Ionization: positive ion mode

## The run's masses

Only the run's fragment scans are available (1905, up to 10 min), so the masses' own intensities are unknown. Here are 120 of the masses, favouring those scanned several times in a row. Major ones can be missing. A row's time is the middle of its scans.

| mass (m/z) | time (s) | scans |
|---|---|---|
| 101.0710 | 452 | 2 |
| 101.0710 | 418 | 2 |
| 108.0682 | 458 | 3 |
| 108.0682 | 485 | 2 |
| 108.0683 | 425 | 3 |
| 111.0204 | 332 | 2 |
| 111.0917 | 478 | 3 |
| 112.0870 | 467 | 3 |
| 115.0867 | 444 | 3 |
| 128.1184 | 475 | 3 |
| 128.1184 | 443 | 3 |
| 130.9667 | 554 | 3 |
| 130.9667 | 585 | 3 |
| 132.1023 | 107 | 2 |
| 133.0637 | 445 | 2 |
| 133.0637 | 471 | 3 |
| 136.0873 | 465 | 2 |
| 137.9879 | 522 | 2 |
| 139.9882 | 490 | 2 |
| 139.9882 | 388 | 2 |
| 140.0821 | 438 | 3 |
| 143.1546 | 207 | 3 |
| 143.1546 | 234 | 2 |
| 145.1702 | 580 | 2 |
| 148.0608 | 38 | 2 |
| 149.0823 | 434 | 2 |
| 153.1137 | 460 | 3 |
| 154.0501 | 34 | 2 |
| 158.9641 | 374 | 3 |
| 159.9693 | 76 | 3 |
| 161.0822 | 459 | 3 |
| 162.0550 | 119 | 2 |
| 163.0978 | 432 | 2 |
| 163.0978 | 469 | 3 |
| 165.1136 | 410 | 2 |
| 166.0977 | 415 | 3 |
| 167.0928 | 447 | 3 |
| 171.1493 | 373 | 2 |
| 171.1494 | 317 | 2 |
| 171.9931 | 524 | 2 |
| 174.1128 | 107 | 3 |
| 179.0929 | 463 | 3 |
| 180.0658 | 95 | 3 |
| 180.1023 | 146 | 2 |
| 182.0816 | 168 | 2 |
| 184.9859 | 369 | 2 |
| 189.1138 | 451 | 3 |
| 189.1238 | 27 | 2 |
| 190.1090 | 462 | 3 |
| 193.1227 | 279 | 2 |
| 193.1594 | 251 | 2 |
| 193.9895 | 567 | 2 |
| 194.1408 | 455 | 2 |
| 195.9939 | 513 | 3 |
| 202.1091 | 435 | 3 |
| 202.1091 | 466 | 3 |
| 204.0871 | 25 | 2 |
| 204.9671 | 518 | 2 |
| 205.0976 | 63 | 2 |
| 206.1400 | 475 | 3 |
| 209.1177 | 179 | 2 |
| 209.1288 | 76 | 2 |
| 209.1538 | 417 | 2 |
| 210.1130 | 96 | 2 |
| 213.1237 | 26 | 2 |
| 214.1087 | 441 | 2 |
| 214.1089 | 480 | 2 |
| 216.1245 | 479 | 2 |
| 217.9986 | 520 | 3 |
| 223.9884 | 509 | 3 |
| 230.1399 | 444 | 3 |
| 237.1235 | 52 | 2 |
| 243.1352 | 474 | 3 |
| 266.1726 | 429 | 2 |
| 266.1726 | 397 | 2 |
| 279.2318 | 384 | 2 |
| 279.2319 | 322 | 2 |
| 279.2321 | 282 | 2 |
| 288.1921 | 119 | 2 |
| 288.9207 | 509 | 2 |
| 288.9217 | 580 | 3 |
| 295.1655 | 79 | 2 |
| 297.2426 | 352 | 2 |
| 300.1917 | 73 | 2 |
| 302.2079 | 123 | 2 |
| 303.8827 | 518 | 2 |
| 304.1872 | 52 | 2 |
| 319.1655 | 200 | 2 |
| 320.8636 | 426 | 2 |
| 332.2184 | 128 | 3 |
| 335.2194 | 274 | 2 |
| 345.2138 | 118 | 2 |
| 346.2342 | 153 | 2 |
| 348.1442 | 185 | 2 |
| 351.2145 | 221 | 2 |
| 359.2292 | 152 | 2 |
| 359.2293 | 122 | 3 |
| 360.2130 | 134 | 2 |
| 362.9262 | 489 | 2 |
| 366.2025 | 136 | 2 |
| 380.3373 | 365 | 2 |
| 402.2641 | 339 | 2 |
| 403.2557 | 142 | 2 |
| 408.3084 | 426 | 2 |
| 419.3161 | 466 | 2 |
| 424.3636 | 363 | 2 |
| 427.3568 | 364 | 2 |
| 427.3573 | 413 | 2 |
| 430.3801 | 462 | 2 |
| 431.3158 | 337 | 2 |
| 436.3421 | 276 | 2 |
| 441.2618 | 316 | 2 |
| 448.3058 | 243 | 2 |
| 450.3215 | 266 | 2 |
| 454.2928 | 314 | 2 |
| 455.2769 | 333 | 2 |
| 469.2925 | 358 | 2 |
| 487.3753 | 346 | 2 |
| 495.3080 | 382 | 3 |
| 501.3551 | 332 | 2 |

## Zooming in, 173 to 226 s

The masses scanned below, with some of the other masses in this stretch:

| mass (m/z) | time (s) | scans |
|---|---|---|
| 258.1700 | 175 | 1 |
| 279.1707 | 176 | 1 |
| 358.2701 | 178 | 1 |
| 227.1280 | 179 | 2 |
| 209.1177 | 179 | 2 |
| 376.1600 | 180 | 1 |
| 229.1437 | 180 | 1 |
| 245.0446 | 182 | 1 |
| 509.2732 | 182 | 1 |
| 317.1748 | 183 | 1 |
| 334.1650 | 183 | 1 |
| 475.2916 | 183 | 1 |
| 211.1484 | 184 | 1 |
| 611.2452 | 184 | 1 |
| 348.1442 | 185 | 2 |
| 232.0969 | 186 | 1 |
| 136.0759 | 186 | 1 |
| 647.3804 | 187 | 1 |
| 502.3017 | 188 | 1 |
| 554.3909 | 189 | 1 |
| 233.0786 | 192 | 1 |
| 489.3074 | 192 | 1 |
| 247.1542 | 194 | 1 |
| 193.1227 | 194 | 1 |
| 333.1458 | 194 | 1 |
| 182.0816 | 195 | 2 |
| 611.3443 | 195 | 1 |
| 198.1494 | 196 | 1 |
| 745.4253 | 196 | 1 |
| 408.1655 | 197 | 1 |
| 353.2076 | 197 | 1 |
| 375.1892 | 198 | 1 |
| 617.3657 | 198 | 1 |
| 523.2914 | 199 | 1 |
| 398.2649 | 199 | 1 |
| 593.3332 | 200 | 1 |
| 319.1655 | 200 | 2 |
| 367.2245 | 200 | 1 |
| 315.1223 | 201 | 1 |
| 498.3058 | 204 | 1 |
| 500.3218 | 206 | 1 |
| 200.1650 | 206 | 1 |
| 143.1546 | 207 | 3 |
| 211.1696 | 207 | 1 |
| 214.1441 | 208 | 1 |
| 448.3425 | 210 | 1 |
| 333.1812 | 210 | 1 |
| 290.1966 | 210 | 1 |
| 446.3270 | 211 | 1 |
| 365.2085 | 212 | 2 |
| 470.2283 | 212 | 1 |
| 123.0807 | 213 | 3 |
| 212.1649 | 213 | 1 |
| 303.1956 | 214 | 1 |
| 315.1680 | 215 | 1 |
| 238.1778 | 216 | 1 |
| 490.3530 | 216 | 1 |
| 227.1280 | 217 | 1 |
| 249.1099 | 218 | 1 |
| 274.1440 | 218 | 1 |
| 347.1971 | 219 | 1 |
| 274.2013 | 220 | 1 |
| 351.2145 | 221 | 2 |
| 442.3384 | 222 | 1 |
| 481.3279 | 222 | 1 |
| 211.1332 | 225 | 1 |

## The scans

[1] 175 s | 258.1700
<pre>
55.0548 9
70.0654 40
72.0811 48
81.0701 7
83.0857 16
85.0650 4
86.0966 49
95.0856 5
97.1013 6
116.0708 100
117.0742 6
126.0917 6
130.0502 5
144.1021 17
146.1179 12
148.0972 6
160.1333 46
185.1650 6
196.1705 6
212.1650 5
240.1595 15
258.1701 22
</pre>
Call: Composition C13H24NO4+; not identified further. Class: Carboxylic acids and derivatives.
Assigned peaks:
- 55.0548: C4H7+
- 70.0654: C4H8N+
- 72.0811: C4H10N+
- 81.0701: C6H9+
- 83.0857: C6H11+
- 85.0650: C5H9O+
- 86.0966: C5H12N+
- 95.0856: C7H11+
- 97.1013: C7H13+
- 116.0708: C5H10NO2+
- 126.0917: C7H12NO+
- 130.0502: C5H8NO3+
- 144.1021: C7H14NO2+
- 146.1179: C7H16NO2+
- 148.0972: C6H14NO3+
- 160.1333: C8H18NO2+ loss of C5H6O2
- 196.1705: C12H22NO+ loss of CH2O3
- 212.1650: C12H22NO2+ loss of CH2O2
- 240.1595: C13H22NO3+ loss of H2O
- 258.1701: C13H24NO4+ (precursor)

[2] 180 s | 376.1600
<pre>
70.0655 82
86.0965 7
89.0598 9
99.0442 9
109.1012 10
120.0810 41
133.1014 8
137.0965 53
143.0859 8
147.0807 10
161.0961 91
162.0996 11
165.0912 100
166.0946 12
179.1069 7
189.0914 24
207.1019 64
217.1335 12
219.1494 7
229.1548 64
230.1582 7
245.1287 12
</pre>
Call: Composition C16H26NO9+; not identified further.
Assigned peaks:
- 89.0598: C4H9O2+
- 99.0442: C5H7O2+
- 109.1012: C8H13+
- 133.1014: C10H13+
- 137.0965: C9H13O+
- 143.0859: C11H11+
- 147.0807: C10H11O+
- 161.0961: C11H13O+
- 165.0912: C10H13O2+
- 179.1069: C11H15O2+
- 189.0914: C12H13O2+
- 207.1019: C12H15O3+

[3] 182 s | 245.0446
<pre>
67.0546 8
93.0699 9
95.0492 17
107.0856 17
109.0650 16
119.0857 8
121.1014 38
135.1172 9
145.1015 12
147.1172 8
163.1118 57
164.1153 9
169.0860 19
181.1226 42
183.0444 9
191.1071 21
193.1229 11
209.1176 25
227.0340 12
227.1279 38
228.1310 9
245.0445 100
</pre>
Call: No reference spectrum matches. Formula: undetermined. Losses from the precursor: H2O to 227.0340.

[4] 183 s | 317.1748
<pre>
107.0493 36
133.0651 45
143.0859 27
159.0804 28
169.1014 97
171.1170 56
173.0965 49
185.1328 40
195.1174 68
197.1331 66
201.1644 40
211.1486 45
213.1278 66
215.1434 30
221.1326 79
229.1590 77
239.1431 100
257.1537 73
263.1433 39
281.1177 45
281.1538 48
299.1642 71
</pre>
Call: Level 4: C19H25O4+.
Assigned peaks:
- 107.0493: C7H7O+
- 133.0651: C9H9O+
- 143.0859: C11H11+
- 159.0804: C11H11O+
- 169.1014: C13H13+
- 171.1170: C13H15+
- 173.0965: C12H13O+
- 185.1328: C14H17+
- 195.1174: C15H15+
- 197.1331: C15H17+
- 201.1644: C15H21+
- 211.1486: C16H19+
- 213.1278: C15H17O+
- 215.1434: C15H19O+
- 221.1326: C17H17+
- 229.1590: C16H21O+ loss of C3H4O3
- 239.1431: C17H19O+ loss of C2H6O3
- 257.1537: C17H21O2+ loss of C2H4O2
- 263.1433: C19H19O+ loss of 3 H2O
- 281.1538: C19H21O2+ loss of 2 H2O
- 299.1642: C19H23O3+ loss of H2O

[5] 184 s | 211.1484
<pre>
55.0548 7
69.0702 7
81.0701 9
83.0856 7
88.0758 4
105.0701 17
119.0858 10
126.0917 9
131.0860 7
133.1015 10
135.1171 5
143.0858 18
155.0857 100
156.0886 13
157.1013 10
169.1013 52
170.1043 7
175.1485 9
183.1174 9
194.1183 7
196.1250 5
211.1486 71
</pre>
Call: Composition C16H19+; not identified further.
Assigned peaks:
- 55.0548: C4H7+
- 69.0702: C5H9+
- 81.0701: C6H9+
- 83.0856: C6H11+
- 105.0701: C8H9+
- 119.0858: C9H11+ loss of C7H8
- 131.0860: C10H11+ loss of C6H8
- 133.1015: C10H13+ loss of C6H6
- 135.1171: C10H15+ loss of C6H4
- 143.0858: C11H11+ loss of C5H8
- 155.0857: C12H11+ loss of C4H8
- 157.1013: C12H13+ loss of C4H6
- 169.1013: C13H13+ loss of C3H6
- 183.1174: C14H15+ loss of C2H4
- 211.1486: C16H19+ (precursor)

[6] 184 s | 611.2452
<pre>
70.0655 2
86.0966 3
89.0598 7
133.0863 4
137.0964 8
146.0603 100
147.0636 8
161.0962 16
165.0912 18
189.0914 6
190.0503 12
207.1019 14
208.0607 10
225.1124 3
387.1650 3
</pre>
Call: C28H39N2O13+; most likely C28H35NO13 as [M+NH4]+. No structure assigned.
Candidates for C28H35NO13 [M+NH4]+, with the chance of each:
- CC(=CC=CCC(C)C(O)CC(=O)O)C(=O)OCC1OC(OC2(C(=O)O)CC(=O)Nc3ccccc32)C(O)C(O)C1O: 0.41
- something else: 0.59
Assigned peaks:
- 89.0598: C4H9O2+
- 137.0964: C9H13O+
- 146.0603: C9H8NO+
- 161.0962: C11H13O+
- 165.0912: C10H13O2+
- 189.0914: C12H13O2+
- 190.0503: C10H8NO3+
- 207.1019: C12H15O3+
- 208.0607: C10H10NO4+

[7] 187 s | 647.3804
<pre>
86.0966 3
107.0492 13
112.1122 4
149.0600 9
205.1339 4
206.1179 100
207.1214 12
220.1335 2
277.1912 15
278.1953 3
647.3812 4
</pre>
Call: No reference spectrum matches. Ranked ion formulas (unconfirmed): C37H51N4O6+ 0.14. Low-mass fragments fit 107.0492 C7H7O+.

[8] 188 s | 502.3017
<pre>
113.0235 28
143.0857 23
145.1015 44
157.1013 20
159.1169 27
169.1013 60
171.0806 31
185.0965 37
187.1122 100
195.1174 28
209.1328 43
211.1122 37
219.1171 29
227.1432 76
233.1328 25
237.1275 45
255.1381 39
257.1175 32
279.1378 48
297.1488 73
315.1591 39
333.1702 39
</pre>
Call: C25H44NO9+; most likely C25H40O9 as [M+NH4]+. No structure assigned.
Assigned peaks:
- 113.0235: C5H5O3+
- 143.0857: C11H11+
- 145.1015: C11H13+
- 157.1013: C12H13+
- 159.1169: C12H15+
- 169.1013: C13H13+
- 171.0806: C12H11O+
- 185.0965: C13H13O+
- 187.1122: C13H15O+
- 195.1174: C15H15+
- 209.1328: C16H17+
- 211.1122: C15H15O+
- 219.1171: C17H15+
- 227.1432: C16H19O+
- 233.1328: C18H17+
- 237.1275: C17H17O+
- 255.1381: C17H19O2+
- 257.1175: C16H17O3+

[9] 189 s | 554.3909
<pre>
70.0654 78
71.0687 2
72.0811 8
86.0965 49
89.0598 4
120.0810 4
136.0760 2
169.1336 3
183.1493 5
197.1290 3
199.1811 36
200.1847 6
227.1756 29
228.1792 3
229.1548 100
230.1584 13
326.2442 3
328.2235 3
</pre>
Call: C28H52N5O6+; most likely C28H51N5O6 as [M+H]+. No structure assigned. Class: Polypeptides.
Assigned peaks:
- 70.0654: C4H8N+
- 72.0811: C4H10N+
- 86.0965: C5H12N+
- 183.1493: C10H19N2O+
- 199.1811: C11H23N2O+
- 227.1756: C12H23N2O2+
- 229.1548: C11H21N2O3+

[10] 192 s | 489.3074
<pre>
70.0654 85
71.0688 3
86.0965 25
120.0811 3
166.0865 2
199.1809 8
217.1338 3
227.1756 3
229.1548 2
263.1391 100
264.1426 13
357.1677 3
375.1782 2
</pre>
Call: C26H41N4O5+; most likely C26H40N4O5 as [M+H]+. No structure assigned. Class: Polypeptides.
Assigned peaks:
- 70.0654: C4H8N+
- 86.0965: C5H12N+
- 199.1809: C11H23N2O+
- 263.1391: C14H19N2O3+

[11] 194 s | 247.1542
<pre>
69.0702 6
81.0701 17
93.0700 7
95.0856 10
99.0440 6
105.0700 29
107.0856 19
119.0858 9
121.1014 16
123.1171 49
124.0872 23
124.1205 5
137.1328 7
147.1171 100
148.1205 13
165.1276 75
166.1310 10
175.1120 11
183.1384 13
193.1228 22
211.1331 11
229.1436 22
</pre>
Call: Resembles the [M+H]+ spectrum of FA 12:2;O2 (m/z 229.1434); the precursor differs by +H2O. Ion formula C12H23O5+. The link is tentative.
Assigned peaks:
- 69.0702: C5H9+
- 81.0701: C6H9+
- 93.0700: C7H9+
- 95.0856: C7H11+
- 105.0700: C8H9+
- 107.0856: C8H11+
- 119.0858: C9H11+
- 121.1014: C9H13+
- 123.1171: C9H15+
- 137.1328: C10H17+
- 147.1171: C11H15+
- 165.1276: C11H17O+
- 175.1120: C12H15O+
- 183.1384: C11H19O2+ loss of CH2O2 + H2O
- 193.1228: C12H17O2+ loss of 3 H2O
- 211.1331: C12H19O3+ loss of 2 H2O
- 229.1436: C12H21O4+ loss of H2O

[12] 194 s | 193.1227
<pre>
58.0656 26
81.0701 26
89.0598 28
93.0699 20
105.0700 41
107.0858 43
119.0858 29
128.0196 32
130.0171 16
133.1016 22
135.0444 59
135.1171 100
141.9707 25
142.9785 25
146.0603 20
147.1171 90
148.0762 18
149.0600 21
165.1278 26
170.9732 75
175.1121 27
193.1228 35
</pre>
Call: Composition C12H17O2+; not identified further. Possibly formed in the source.
Assigned peaks:
- 81.0701: C6H9+
- 93.0699: C7H9+
- 105.0700: C8H9+ loss of C4H8O2
- 107.0858: C8H11+ loss of C4H6O2
- 119.0858: C9H11+ loss of C3H6O2
- 133.1016: C10H13+ loss of C2H4O2
- 135.0444: C8H7O2+ loss of C4H10
- 135.1171: C10H15+ loss of C2H2O2
- 147.1171: C11H15+ loss of CH2O2
- 149.0600: C9H9O2+ loss of C3H8
- 165.1278: C11H17O+ loss of CO
- 175.1121: C12H15O+ loss of H2O
- 193.1228: C12H17O2+ (precursor)

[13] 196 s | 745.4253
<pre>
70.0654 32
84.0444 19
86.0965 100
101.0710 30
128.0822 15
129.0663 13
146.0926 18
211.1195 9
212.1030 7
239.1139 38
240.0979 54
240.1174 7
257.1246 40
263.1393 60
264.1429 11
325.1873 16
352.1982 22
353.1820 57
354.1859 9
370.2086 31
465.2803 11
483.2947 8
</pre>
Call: C36H57N8O9+; most likely C36H56N8O9 as [M+H]+. No structure assigned. Class: Polypeptides.
Assigned peaks:
- 70.0654: C4H8N+
- 84.0444: C4H6NO+
- 86.0965: C5H12N+
- 101.0710: C4H9N2O+
- 128.0822: C5H10N3O+
- 129.0663: C5H9N2O2+
- 146.0926: C5H12N3O2+
- 211.1195: C9H15N4O2+
- 212.1030: C9H14N3O3+
- 240.0979: C10H14N3O4+
- 257.1246: C10H17N4O4+
- 263.1393: C14H19N2O3+

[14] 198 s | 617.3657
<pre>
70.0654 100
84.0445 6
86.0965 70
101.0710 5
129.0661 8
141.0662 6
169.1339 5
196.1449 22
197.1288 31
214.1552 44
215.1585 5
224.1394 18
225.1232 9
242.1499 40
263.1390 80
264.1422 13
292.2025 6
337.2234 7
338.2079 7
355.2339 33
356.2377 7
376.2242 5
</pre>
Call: C31H49N6O7+; most likely C31H48N6O7 as [M+H]+. No structure assigned. Class: Polypeptides.
Assigned peaks:
- 70.0654: C4H8N+
- 84.0445: C4H6NO+
- 86.0965: C5H12N+
- 101.0710: C4H9N2O+
- 129.0661: C5H9N2O2+
- 141.0662: C6H9N2O2+
- 169.1339: C9H17N2O+
- 196.1449: C10H18N3O+
- 197.1288: C10H17N2O2+
- 214.1552: C10H20N3O2+
- 224.1394: C11H18N3O2+
- 225.1232: C11H17N2O3+
- 242.1499: C11H20N3O3+
- 263.1390: C14H19N2O3+
- 292.2025: C16H26N3O2+
- 338.2079: C17H28N3O4+
- 355.2339: C17H31N4O4+
- 376.2242: C20H30N3O4+

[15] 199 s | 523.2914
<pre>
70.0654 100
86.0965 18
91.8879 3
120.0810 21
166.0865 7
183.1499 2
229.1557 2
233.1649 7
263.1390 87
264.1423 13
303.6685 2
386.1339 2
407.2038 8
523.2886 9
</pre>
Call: C29H39N4O5+; most likely C29H38N4O5 as [M+H]+. No structure assigned.
Candidates for C29H38N4O5 [M+H]+, with the chance of each:
- CCC(C)C(NC(=O)C(N)Cc1ccccc1)C(=O)N1CCCC1C(=O)NC(Cc1ccccc1)C(=O)O (in silico): 0.05
- CC(C)CC(N)C(=O)NC(Cc1ccccc1)C(=O)N1CCCC1C(=O)NC(Cc1ccccc1)C(=O)O (in silico): 0.05
- CC(C)CC(NC(=O)C(N)Cc1ccccc1)C(=O)N1CCCC1C(=O)NC(Cc1ccccc1)C(=O)O (in silico): 0.03
- something else: 0.87
Assigned peaks:
- 70.0654: C4H8N+
- 86.0965: C5H12N+
- 120.0810: C8H10N+
- 166.0865: C9H12NO2+
- 233.1649: C14H21N2O+
- 263.1390: C14H19N2O3+
- 523.2886: C29H39N4O5+ (precursor)

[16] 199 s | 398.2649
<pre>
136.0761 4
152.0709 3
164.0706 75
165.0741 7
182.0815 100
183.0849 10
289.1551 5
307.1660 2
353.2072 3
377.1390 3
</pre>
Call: Best formula C20H35N3O5 as [M+H]+; not identified further.
Assigned peaks:
- 136.0761: C8H10NO+
- 164.0706: C9H10NO2+
- 182.0815: C9H12NO3+

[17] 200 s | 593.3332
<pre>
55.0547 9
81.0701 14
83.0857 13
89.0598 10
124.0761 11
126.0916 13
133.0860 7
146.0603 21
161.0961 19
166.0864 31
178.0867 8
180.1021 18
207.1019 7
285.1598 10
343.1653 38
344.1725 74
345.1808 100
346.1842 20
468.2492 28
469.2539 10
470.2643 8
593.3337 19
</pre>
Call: C33H45N4O6+; most likely C33H44N4O6 as [M+H]+. No structure assigned. Class: Tetrapyrroles and derivatives.
Candidates for C33H44N4O6 [M+H]+, with the chance of each:
- Urobilinogen, CCC1=C(C)C(Cc2[nH]c(Cc3[nH]c(CC4NC(=O)C(C)=C4CC)c(C)c3CCC(=O)O)c(CCC(=O)O)c2C)NC1=O: 0.52
- CCC1=C(C)C(Cc2[nH]c(Cc3[nH]c(CC4NC(=O)C(CC)=C4C)c(C)c3CCC(=O)O)c(CCC(=O)O)c2C)NC1=O: 0.04
- something else: 0.44
Assigned peaks:
- 55.0547: C4H7+
- 81.0701: C6H9+
- 83.0857: C6H11+
- 124.0761: C7H10NO+
- 126.0916: C7H12NO+
- 146.0603: C9H8NO+
- 161.0961: C11H13O+
- 166.0864: C9H12NO2+
- 178.0867: C10H12NO2+
- 180.1021: C10H14NO2+
- 207.1019: C12H15O3+
- 285.1598: C17H21N2O2+
- 343.1653: C19H23N2O4+
- 344.1725: C19H24N2O4+•
- 345.1808: C19H25N2O4+
- 468.2492: C26H34N3O5+
- 470.2643: C26H36N3O5+
- 593.3337: C33H45N4O6+ (precursor)

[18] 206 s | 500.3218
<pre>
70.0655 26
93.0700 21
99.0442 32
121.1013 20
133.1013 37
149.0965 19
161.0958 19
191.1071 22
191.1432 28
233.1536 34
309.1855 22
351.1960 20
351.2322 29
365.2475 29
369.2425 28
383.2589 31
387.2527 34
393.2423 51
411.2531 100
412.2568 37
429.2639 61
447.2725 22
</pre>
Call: Tentative composition C26H46NO8+.
Assigned peaks:
- 93.0700: C7H9+
- 99.0442: C5H7O2+
- 121.1013: C9H13+
- 133.1013: C10H13+
- 149.0965: C10H13O+
- 161.0958: C11H13O+
- 191.1071: C12H15O2+
- 191.1432: C13H19O+
- 233.1536: C15H21O2+
- 351.2322: C24H31O2+
- 365.2475: C25H33O2+
- 369.2425: C24H33O3+
- 383.2589: C25H35O3+
- 387.2527: C24H35O4+
- 411.2531: C26H35O4+
- 429.2639: C26H37O5+

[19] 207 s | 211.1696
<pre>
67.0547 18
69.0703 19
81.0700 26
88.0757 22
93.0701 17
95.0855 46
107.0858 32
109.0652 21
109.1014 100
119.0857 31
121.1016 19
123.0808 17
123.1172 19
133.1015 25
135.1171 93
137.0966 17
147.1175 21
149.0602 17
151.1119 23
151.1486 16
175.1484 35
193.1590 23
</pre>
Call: Formula only (level 4): ion C13H23O2+; adduct uncertain.
Assigned peaks:
- 67.0547: C5H7+
- 69.0703: C5H9+
- 81.0700: C6H9+
- 93.0701: C7H9+
- 95.0855: C7H11+
- 107.0858: C8H11+
- 109.0652: C7H9O+
- 109.1014: C8H13+
- 121.1016: C9H13+ loss of C4H10O2
- 123.0808: C8H11O+ loss of C5H12O
- 123.1172: C9H15+ loss of C4H8O2
- 133.1015: C10H13+
- 135.1171: C10H15+ loss of C3H8O2
- 137.0966: C9H13O+ loss of C4H10O
- 147.1175: C11H15+
- 151.1119: C10H15O+ loss of C3H8O
- 151.1486: C11H19+ loss of C2H4O2
- 175.1484: C13H19+ loss of 2 H2O
- 193.1590: C13H21O+ loss of H2O

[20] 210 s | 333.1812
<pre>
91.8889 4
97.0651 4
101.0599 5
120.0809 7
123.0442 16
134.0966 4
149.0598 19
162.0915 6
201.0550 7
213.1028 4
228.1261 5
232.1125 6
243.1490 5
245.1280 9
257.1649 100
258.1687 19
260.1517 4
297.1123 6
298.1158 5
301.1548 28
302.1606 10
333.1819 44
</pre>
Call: C18H25N2O4+; most likely C18H24N2O4 as [M+H]+. No structure assigned.
Assigned peaks:
- 97.0651: C6H9O+
- 101.0599: C5H9O2+
- 120.0809: C8H10N+
- 123.0442: C7H7O2+
- 134.0966: C9H12N+
- 149.0598: C9H9O2+
- 162.0915: C10H12NO+
- 201.0550: C12H9O3+
- 213.1028: C13H13N2O+
- 232.1125: C17H14N+
- 243.1490: C15H19N2O+ loss of C3H6O3
- 245.1280: C14H17N2O2+ loss of C4H8O2
- 257.1649: C16H21N2O+ loss of C2H4O3
- 301.1548: C17H21N2O3+ loss of CH4O
- 333.1819: C18H25N2O4+ (precursor)

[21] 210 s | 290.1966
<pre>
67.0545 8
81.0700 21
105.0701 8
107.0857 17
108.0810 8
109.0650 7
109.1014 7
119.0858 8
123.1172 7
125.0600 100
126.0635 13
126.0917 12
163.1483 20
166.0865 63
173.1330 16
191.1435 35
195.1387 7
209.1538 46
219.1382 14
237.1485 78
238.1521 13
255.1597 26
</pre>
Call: C14H28NO5+; most likely C14H24O5 as [M+NH4]+. No structure assigned.
Assigned peaks:
- 67.0545: C5H7+
- 81.0700: C6H9+
- 105.0701: C8H9+
- 107.0857: C8H11+
- 109.0650: C7H9O+
- 109.1014: C8H13+
- 119.0858: C9H11+
- 123.1172: C9H15+
- 125.0600: C7H9O2+
- 163.1483: C12H19+
- 173.1330: C13H17+
- 191.1435: C13H19O+
- 195.1387: C12H19O2+
- 209.1538: C13H21O2+
- 219.1382: C14H19O2+
- 237.1485: C14H21O3+ loss of 2 H2O + NH3
- 255.1597: C14H23O4+ loss of H2O + NH3

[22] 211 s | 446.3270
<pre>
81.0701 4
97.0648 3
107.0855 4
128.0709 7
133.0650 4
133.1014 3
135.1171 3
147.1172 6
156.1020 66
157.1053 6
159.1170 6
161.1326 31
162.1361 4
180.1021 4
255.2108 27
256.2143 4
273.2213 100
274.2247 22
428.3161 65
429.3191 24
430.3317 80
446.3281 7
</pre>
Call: Composition C27H44NO4+; not identified further. Class: Steroids and steroid derivatives.
Assigned peaks:
- 128.0709: C6H10NO2+
- 133.0650: C9H9O+
- 147.1172: C11H15+
- 156.1020: C8H14NO2+
- 159.1170: C12H15+
- 161.1326: C12H17+
- 180.1021: C10H14NO2+
- 255.2108: C19H27+
- 273.2213: C19H29O+
- 428.3161: C27H42NO3+ loss of H2O
- 446.3281: C27H44NO4+ (precursor)

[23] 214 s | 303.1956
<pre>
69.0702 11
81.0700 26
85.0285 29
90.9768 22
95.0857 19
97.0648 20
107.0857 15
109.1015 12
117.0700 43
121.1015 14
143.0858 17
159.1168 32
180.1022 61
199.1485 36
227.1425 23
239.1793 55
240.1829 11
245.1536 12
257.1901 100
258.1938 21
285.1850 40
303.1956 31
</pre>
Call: Composition C19H27O3+; not identified further.
Assigned peaks:
- 69.0702: C5H9+
- 81.0700: C6H9+
- 85.0285: C4H5O2+
- 95.0857: C7H11+
- 97.0648: C6H9O+
- 107.0857: C8H11+
- 109.1015: C8H13+
- 117.0700: C9H9+
- 121.1015: C9H13+
- 143.0858: C11H11+
- 159.1168: C12H15+
- 199.1485: C15H19+
- 227.1425: C16H19O+ loss of C3H8O2
- 239.1793: C18H23+ loss of CH2O2 + H2O
- 245.1536: C16H21O2+ loss of C3H6O
- 257.1901: C18H25O+ loss of CH2O2
- 285.1850: C19H25O2+ loss of H2O
- 303.1956: C19H27O3+ (precursor)

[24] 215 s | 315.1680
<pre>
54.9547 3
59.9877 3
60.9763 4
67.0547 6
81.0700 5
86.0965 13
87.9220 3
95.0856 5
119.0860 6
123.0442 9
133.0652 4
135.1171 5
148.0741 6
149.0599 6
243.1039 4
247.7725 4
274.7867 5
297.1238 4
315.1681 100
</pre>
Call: Composition C16H24N2NaO3+; not identified further. Another ion of the same compound would help confirm this.
Assigned peaks:
- 67.0547: C5H7+
- 81.0700: C6H9+
- 86.0965: C5H12N+
- 95.0856: C7H11+
- 119.0860: C9H11+
- 123.0442: C7H7O2+
- 133.0652: C9H9O+
- 135.1171: C10H15+
- 148.0741: C7H11NNaO+
- 149.0599: C9H9O2+
- 315.1681: C16H24N2NaO3+ (precursor)

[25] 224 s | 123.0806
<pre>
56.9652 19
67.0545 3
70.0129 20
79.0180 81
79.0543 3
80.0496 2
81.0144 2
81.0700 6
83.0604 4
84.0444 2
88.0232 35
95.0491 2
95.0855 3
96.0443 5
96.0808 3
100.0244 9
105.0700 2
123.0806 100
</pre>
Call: C8H11O+; most likely C8H10O as [M+H]+. No structure assigned.

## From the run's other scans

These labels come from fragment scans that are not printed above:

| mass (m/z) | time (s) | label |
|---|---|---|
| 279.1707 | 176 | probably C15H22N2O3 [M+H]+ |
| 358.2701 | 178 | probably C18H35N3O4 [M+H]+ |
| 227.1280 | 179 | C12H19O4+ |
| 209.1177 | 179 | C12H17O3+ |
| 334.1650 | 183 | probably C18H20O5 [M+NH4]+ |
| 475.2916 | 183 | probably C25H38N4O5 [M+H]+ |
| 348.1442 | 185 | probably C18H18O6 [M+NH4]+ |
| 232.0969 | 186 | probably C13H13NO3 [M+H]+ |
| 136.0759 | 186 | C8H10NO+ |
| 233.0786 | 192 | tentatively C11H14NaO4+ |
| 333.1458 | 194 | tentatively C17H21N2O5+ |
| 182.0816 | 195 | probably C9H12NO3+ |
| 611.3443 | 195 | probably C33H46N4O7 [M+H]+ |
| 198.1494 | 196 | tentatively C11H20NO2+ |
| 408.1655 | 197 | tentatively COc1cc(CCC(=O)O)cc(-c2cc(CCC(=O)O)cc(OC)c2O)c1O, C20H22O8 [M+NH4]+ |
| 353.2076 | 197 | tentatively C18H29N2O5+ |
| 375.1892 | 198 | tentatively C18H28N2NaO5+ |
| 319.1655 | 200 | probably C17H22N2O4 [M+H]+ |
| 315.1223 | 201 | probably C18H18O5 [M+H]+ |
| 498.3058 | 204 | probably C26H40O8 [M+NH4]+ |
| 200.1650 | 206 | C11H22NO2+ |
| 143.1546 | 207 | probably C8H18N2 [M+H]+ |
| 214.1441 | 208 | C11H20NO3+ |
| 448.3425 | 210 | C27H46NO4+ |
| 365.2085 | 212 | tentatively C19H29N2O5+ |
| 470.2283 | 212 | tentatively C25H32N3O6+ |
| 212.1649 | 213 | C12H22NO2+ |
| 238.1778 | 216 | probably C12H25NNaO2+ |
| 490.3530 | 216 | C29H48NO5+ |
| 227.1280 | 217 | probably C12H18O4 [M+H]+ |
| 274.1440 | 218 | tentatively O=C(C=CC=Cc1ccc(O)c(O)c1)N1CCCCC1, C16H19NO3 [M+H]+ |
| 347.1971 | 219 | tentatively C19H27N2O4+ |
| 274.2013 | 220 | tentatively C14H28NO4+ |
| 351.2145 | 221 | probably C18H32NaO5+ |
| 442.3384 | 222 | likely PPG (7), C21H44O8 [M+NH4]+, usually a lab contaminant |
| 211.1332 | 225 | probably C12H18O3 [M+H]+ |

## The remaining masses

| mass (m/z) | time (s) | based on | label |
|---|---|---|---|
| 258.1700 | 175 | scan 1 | C13H24NO4+ |
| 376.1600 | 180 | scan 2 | C16H26NO9+ |
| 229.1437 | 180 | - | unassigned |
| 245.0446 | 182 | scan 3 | unassigned |
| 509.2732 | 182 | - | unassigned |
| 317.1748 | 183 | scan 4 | C19H25O4+ |
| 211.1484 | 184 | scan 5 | C16H19+ |
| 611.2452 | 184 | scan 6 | probably C28H35NO13 [M+NH4]+ |
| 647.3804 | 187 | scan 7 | unassigned |
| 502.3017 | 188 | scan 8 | probably C25H40O9 [M+NH4]+ |
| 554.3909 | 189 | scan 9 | probably C28H51N5O6 [M+H]+ |
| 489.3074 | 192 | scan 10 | probably C26H40N4O5 [M+H]+ |
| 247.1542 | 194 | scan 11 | C12H23O5+ |
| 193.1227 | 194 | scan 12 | C12H17O2+ |
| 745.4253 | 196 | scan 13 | probably C36H56N8O9 [M+H]+ |
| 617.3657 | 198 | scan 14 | probably C31H48N6O7 [M+H]+ |
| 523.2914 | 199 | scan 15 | probably C29H38N4O5 [M+H]+ |
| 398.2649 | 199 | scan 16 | probably C20H35N3O5 [M+H]+ |
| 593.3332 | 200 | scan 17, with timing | probably [M+H-H2O]+ of the molecule that gives 611.3443 (C33H46N4O7) |
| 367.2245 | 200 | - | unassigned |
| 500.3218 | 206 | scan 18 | tentatively C26H46NO8+ |
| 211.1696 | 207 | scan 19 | C13H23O2+ |
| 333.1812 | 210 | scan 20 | probably C18H24N2O4 [M+H]+ |
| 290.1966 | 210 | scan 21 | probably C14H24O5 [M+NH4]+ |
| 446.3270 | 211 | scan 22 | C27H44NO4+ |
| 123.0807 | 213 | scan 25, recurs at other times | probably C8H10O [M+H]+ (perhaps background, or a peak's tail) |
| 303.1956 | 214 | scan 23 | C19H27O3+ |
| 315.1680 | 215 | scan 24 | probably C16H24N2NaO3+ |
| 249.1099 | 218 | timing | probably [M+Na]+ of the molecule that gives 227.1280 (C12H18O4) |
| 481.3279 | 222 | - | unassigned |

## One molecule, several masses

- At 195 s, 2 masses probably come from one molecule, C33H46N4O7: 611.3443 [M+H]+ and 593.3332 [M+H-H2O]+.
- At 217 s, 2 masses probably come from one molecule, C12H18O4: 227.1280 [M+H]+ and 249.1099 [M+Na]+.